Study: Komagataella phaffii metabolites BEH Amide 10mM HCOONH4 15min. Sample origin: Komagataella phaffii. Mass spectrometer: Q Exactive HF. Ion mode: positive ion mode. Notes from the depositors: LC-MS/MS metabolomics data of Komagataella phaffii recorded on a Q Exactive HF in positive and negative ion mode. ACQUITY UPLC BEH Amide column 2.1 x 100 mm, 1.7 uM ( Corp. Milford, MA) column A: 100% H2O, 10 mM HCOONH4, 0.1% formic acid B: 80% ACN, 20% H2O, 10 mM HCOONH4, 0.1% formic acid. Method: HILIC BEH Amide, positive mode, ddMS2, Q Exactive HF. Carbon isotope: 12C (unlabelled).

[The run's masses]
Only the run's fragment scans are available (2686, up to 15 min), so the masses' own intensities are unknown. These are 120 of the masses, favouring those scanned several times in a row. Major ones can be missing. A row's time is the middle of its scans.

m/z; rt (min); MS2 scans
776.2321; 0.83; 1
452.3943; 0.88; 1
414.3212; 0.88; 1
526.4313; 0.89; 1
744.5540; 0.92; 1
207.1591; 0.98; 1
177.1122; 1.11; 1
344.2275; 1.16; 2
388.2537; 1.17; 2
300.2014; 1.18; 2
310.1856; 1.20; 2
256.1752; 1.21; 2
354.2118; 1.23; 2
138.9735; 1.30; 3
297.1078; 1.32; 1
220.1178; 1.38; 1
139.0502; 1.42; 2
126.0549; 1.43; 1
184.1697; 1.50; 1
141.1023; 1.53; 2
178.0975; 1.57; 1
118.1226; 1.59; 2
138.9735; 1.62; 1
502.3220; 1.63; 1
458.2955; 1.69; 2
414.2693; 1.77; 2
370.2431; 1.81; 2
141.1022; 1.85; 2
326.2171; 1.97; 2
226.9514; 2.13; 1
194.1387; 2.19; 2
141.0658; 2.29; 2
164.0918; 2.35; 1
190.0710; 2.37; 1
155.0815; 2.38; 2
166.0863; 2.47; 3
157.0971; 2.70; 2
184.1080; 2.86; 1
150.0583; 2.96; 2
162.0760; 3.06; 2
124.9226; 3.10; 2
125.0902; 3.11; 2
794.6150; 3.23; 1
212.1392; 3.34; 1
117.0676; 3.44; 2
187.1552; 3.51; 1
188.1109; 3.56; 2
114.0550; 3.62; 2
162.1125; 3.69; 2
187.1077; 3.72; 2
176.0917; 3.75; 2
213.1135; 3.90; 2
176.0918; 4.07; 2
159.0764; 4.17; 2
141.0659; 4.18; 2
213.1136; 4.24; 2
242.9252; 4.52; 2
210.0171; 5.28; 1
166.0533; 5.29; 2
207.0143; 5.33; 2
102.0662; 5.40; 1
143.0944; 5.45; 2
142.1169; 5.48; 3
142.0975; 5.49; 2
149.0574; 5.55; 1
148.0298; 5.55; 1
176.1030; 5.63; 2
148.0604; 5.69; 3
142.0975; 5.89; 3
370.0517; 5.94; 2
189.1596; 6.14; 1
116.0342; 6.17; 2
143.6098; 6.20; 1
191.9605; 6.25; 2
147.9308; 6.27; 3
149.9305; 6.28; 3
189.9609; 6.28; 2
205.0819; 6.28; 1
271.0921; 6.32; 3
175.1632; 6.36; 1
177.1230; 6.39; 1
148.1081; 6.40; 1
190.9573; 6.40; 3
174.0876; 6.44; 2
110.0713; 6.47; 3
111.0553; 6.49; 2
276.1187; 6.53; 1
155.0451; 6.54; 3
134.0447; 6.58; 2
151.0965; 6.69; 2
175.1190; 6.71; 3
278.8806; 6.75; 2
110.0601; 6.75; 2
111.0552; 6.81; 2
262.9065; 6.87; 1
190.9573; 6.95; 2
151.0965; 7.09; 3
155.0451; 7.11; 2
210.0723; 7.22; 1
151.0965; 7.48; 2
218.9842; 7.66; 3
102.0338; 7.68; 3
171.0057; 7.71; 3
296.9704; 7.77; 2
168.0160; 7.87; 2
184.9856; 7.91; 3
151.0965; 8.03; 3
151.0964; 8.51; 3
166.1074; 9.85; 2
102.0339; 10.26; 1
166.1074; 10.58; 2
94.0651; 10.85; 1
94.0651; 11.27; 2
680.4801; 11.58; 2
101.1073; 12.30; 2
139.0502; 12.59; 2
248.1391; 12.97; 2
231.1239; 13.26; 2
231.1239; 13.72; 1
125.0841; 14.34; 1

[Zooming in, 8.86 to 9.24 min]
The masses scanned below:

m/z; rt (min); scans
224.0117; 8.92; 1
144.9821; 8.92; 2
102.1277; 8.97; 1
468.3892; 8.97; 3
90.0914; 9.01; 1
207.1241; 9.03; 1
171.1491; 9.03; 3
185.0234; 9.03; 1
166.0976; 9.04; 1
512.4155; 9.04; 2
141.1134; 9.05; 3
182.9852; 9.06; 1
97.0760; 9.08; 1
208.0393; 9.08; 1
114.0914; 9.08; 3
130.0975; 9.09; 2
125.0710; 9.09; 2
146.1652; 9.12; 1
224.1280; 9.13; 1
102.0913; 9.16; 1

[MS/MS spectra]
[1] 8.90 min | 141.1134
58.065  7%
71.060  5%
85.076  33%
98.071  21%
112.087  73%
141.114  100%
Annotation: Level 2: Methenamine | C6H12N4 | [M+H]+ | C1N2CN3CN1CN(C2)C3. Belongs to Triazinanes.
Annotated peaks:
58.065 = C3H8N+ (loss of C3H5N3)
71.060 = C3H7N2+ (loss of C3H6N2)
85.076 = C4H9N2+ (loss of C2H4N2)
98.071 = C4H8N3+ (loss of C2H5N)
112.087 = C5H10N3+ (loss of CH3N)
141.114 = C6H13N4+ (precursor)

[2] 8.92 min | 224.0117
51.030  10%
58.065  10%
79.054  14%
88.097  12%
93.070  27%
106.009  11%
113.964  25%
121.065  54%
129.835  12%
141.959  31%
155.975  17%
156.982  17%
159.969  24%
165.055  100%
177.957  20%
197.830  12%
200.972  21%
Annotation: No confident formula. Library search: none.

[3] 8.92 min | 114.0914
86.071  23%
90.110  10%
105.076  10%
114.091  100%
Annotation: Tentative composition C6H12NO+.

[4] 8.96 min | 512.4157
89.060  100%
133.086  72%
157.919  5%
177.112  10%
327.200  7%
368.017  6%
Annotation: Likely formula C26H54O8 ([M+NH4]+, ion C26H58NO8+). Estimated probability 0.96. Likely class: Organooxygen compounds.
Annotated peaks:
89.060 = C4H9O2+
133.086 = C6H13O3+
177.112 = C8H17O4+

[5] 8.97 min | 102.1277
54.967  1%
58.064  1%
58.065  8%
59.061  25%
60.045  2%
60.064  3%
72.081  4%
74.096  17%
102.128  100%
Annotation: Composition C6H16N+; not identified further. Estimated probability 0.97. Likely class: Organonitrogen compounds.
Annotated peaks:
58.065 = C3H8N+ (loss of C3H8)
72.081 = C4H10N+ (loss of C2H6)
74.096 = C4H12N+ (loss of C2H4)
102.128 = C6H16N+ (precursor)

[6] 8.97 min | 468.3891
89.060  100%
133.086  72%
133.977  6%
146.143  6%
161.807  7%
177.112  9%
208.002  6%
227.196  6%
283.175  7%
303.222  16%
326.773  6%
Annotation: Likely formula C24H50O7 ([M+NH4]+, ion C24H54NO7+). Estimated probability 0.75. Likely class: Organooxygen compounds.
Annotated peaks:
283.175 = C12H27O7+ (loss of C12H27N)
Possible structures for C24H50O7 [M+NH4]+ (probability):
Hexaethylene glycol monododecyl ether, CCCCCCCCCCCCOCCOCCOCCOCCOCCOCCO (0.14)
CCCCCCCCCCC(C)OCCOCCOCCOCCOCCOCCO (in silico) (0.10)
CC(C)CC(C)CC(CC(C)C)OCCOCCOCCOCCOCCOCCO (0.05)
none of these (0.71)

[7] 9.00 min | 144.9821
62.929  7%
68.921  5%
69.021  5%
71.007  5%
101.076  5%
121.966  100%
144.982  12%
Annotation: Likely inorganic or metal-containing ion. Estimated probability 0.65.

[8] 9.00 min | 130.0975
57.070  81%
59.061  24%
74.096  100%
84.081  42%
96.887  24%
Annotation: Likely formula C5H11N3O ([M+H]+, ion C5H12N3O+). Estimated probability 0.92.
Annotated peaks:
57.070 = C4H9+ (loss of CH3N3O)
59.061 = C2H7N2+ (loss of C3H5NO)
74.096 = C4H12N+ (loss of CN2O)

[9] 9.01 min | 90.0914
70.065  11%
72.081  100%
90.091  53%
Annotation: Likely formula C4H11NO ([M+H]+, ion C4H12NO+). Estimated probability 0.98.
Annotated peaks:
72.081 = C4H10N+ (loss of H2O)
90.091 = C4H12NO+ (precursor)
Possible structures for C4H11NO [M+H]+ (probability):
Dimethylethanolamine, CN(C)CCO (0.41)
2-(ethylamino)ethanol, CCNCCO (0.08)
N-methylpropan-1-amine oxide, CCC[NH+](C)[O-] (0.06)
none of these (0.45)

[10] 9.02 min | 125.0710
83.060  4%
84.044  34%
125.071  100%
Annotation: Composition C6H9N2O+; not identified further. Estimated probability 1.00.
Annotated peaks:
83.060 = C4H7N2+ (loss of C2H2O)
84.044 = C4H6NO+ (loss of C2H3N)
125.071 = C6H9N2O+ (precursor)

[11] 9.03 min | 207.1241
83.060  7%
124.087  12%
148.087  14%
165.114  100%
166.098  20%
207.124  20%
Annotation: Likely formula C10H14N4O ([M+H]+, ion C10H15N4O+). Estimated probability 0.81.
Annotated peaks:
83.060 = C4H7N2+ (loss of C6H8N2O)
124.087 = C6H10N3+ (loss of C4H5NO)
148.087 = C8H10N3+ (loss of C2H5NO)
165.114 = C8H13N4+ (loss of C2H2O)
166.098 = C8H12N3O+ (loss of C2H3N)
207.124 = C10H15N4O+ (precursor)

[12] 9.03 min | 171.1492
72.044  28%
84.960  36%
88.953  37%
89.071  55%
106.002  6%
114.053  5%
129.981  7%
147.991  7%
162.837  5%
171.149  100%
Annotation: Tentative composition C9H19N2O+.

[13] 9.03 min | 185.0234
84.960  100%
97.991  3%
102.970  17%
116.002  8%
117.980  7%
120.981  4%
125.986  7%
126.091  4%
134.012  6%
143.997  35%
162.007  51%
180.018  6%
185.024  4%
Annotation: Likely calcium adduct ion: CaC5H9N2O3+. Estimated probability 0.93.

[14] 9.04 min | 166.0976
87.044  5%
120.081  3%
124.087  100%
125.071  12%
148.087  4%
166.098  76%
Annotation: Likely formula C8H11N3O ([M+H]+, ion C8H12N3O+). Estimated probability 0.84.
Annotated peaks:
124.087 = C6H10N3+ (loss of C2H2O)
125.071 = C6H9N2O+ (loss of C2H3N)
166.098 = C8H12N3O+ (precursor)

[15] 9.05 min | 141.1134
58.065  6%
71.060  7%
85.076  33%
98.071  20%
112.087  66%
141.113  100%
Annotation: Neutral formula C6H12N4 ([M+H]+); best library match Methenamine, SMILES C1N2CN3CN1CN(C2)C3. (Organoheterocyclic compounds > Triazinanes).
Annotated peaks:
58.065 = C3H8N+ (loss of C3H5N3)
71.060 = C3H7N2+ (loss of C3H6N2)
85.076 = C4H9N2+ (loss of C2H4N2)
98.071 = C4H8N3+ (loss of C2H5N)
112.087 = C5H10N3+ (loss of CH3N)
141.113 = C6H13N4+ (precursor)

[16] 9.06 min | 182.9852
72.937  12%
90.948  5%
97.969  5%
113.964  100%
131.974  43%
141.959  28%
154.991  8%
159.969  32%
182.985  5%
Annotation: Likely inorganic or metal-containing ion. Estimated probability 0.80.

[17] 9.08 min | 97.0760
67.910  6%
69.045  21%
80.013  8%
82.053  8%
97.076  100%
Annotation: Likely formula C5H8N2 ([M+H]+, ion C5H9N2+). Estimated probability 0.84.
Annotated peaks:
69.045 = C3H5N2+ (loss of C2H4)
97.076 = C5H9N2+ (precursor)
Possible structures (probability):
2-ethyl-1H-imidazole, CCc1ncc[nH]1 as [M+H]+ (0.08)
5-ethyl-1H-imidazole, CCc1cnc[nH]1 as [M+H]+ (0.07)
1,3-dimethylimidazolium, Cn1cc[n+](C)c1 as [M]+ (0.03)
none of these (0.82)

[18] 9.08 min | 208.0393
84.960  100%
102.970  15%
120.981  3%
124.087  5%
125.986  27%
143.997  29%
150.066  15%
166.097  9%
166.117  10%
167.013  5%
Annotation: Likely calcium adduct ion: CaC7H10N3O2+. Estimated probability 0.80.

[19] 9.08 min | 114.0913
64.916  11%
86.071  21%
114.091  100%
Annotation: Tentative composition C6H12NO+. This scan alone may not settle the call.

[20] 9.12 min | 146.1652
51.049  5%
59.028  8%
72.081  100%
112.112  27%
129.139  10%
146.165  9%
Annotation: Likely spermidine, NCCCCNCCCN or a close isomer (C7H19N3, [M+H]+). Estimated probability 0.70. Likely class: Organonitrogen compounds.
Annotated peaks:
72.081 = C4H10N+ (loss of C3H10N2)
129.139 = C7H17N2+ (loss of NH3)
146.165 = C7H20N3+ (precursor)
Possible structures for C7H19N3 [M+H]+ (probability):
spermidine, NCCCCNCCCN (0.39)
none of these (0.61)

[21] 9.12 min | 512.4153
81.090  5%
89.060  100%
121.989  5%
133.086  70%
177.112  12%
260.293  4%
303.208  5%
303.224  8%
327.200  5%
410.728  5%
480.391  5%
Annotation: Likely formula C26H54O8 ([M+NH4]+, ion C26H58NO8+). Estimated probability 0.94. Likely class: Organooxygen compounds.
Annotated peaks:
89.060 = C4H9O2+
133.086 = C6H13O3+
177.112 = C8H17O4+
480.391 = C25H54NO7+ (loss of CH4O)

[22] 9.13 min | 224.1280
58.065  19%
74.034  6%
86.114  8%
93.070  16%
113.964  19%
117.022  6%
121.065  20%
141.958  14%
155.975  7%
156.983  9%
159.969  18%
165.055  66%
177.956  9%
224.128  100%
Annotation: Composition C12H18NO3+; not identified further. Estimated probability 1.00.
Annotated peaks:
58.065 = C3H8N+ (loss of C9H10O3)
93.070 = C7H9+ (loss of C5H9NO3)
121.065 = C8H9O+ (loss of C4H9NO2)
165.055 = C9H9O3+ (loss of C3H9N)
224.128 = C12H18NO3+ (precursor)

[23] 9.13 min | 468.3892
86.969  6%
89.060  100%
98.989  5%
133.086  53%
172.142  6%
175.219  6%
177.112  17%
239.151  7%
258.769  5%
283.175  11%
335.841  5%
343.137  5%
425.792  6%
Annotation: Likely formula C24H50O7 ([M+NH4]+, ion C24H54NO7+). Estimated probability 0.81. Likely class: Organooxygen compounds.
Annotated peaks:
283.175 = C12H27O7+ (loss of C12H27N)
Possible structures for C24H50O7 [M+NH4]+ (probability):
Hexaethylene glycol monododecyl ether, CCCCCCCCCCCCOCCOCCOCCOCCOCCOCCO (0.20)
CCCCCCCCCCC(C)OCCOCCOCCOCCOCCOCCO (in silico) (0.05)
none of these (0.75)

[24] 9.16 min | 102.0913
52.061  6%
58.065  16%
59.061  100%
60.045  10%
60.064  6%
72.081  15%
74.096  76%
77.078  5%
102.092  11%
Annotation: Composition C5H12NO+; not identified further. Estimated probability 0.99.
Annotated peaks:
58.065 = C3H8N+ (loss of C2H4O)
60.045 = C2H6NO+ (loss of C3H6)
72.081 = C4H10N+ (loss of CH2O)
74.096 = C4H12N+ (loss of CO)
102.092 = C5H12NO+ (precursor)

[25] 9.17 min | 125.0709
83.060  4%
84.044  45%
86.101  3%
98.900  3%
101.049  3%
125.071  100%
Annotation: Composition C6H9N2O+; not identified further. Estimated probability 0.99.
Annotated peaks:
83.060 = C4H7N2+ (loss of C2H2O)
84.044 = C4H6NO+ (loss of C2H3N)
125.071 = C6H9N2O+ (precursor)

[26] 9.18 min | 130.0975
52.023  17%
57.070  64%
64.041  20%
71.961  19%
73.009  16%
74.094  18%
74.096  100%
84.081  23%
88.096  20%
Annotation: Likely formula C5H11N3O ([M+H]+, ion C5H12N3O+). Estimated probability 0.93.
Annotated peaks:
57.070 = C4H9+ (loss of CH3N3O)
74.096 = C4H12N+ (loss of CN2O)

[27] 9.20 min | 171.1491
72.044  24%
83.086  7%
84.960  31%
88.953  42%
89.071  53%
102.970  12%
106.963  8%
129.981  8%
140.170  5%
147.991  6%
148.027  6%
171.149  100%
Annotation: Likely formula C9H18N2O ([M+H]+, ion C9H19N2O+).

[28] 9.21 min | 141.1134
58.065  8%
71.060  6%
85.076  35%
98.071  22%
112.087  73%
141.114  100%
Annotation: C6H12N4, seen as [M+H]+. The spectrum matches Methenamine, C1N2CN3CN1CN(C2)C3 (MSI level 2). Class: Triazinanes.
Annotated peaks:
58.065 = C3H8N+ (loss of C3H5N3)
71.060 = C3H7N2+ (loss of C3H6N2)
85.076 = C4H9N2+ (loss of C2H4N2)
98.071 = C4H8N3+ (loss of C2H5N)
112.087 = C5H10N3+ (loss of CH3N)
141.114 = C6H13N4+ (precursor)

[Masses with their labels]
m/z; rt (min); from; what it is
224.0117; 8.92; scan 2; unlabelled
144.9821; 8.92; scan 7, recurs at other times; probably an inorganic or metal-containing ion (perhaps background, or a peak's tail)
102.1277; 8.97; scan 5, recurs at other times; C6H16N+ (perhaps background, or a peak's tail)
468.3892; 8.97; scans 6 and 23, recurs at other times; probably C24H50O7 [M+NH4]+ (perhaps background, or a peak's tail)
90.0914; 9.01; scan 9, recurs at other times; probably C4H11NO [M+H]+ (perhaps background, or a peak's tail)
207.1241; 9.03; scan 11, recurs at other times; probably C10H14N4O [M+H]+ (perhaps background, or a peak's tail)
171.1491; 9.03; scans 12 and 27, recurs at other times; probably C9H18N2O [M+H]+ (perhaps background, or a peak's tail)
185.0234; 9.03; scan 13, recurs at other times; probably a calcium adduct ion (perhaps background, or a peak's tail)
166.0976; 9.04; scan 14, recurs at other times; probably C8H11N3O [M+H]+ (perhaps background, or a peak's tail)
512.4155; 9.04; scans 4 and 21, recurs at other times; probably C26H54O8 [M+NH4]+ (perhaps background, or a peak's tail)
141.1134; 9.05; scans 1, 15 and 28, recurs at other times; putatively Methenamine, C6H12N4 [M+H]+, usually a lab contaminant (perhaps background, or a peak's tail)
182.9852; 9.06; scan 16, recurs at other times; probably an inorganic or metal-containing ion (perhaps background, or a peak's tail)
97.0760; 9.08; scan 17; probably C5H8N2 [M+H]+
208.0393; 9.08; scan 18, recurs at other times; probably a calcium adduct ion (perhaps background, or a peak's tail)
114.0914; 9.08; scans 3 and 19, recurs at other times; tentatively C6H12NO+ (perhaps background, or a peak's tail)
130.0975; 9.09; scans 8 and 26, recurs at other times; probably C5H11N3O [M+H]+ (perhaps background, or a peak's tail)
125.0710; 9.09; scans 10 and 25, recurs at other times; C6H9N2O+ (perhaps background, or a peak's tail)
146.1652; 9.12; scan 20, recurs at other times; likely spermidine or an isomer, C7H19N3 [M+H]+ (perhaps background, or a peak's tail)
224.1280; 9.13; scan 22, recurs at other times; C12H18NO3+ (perhaps background, or a peak's tail)
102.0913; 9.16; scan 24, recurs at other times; C5H12NO+ (perhaps background, or a peak's tail)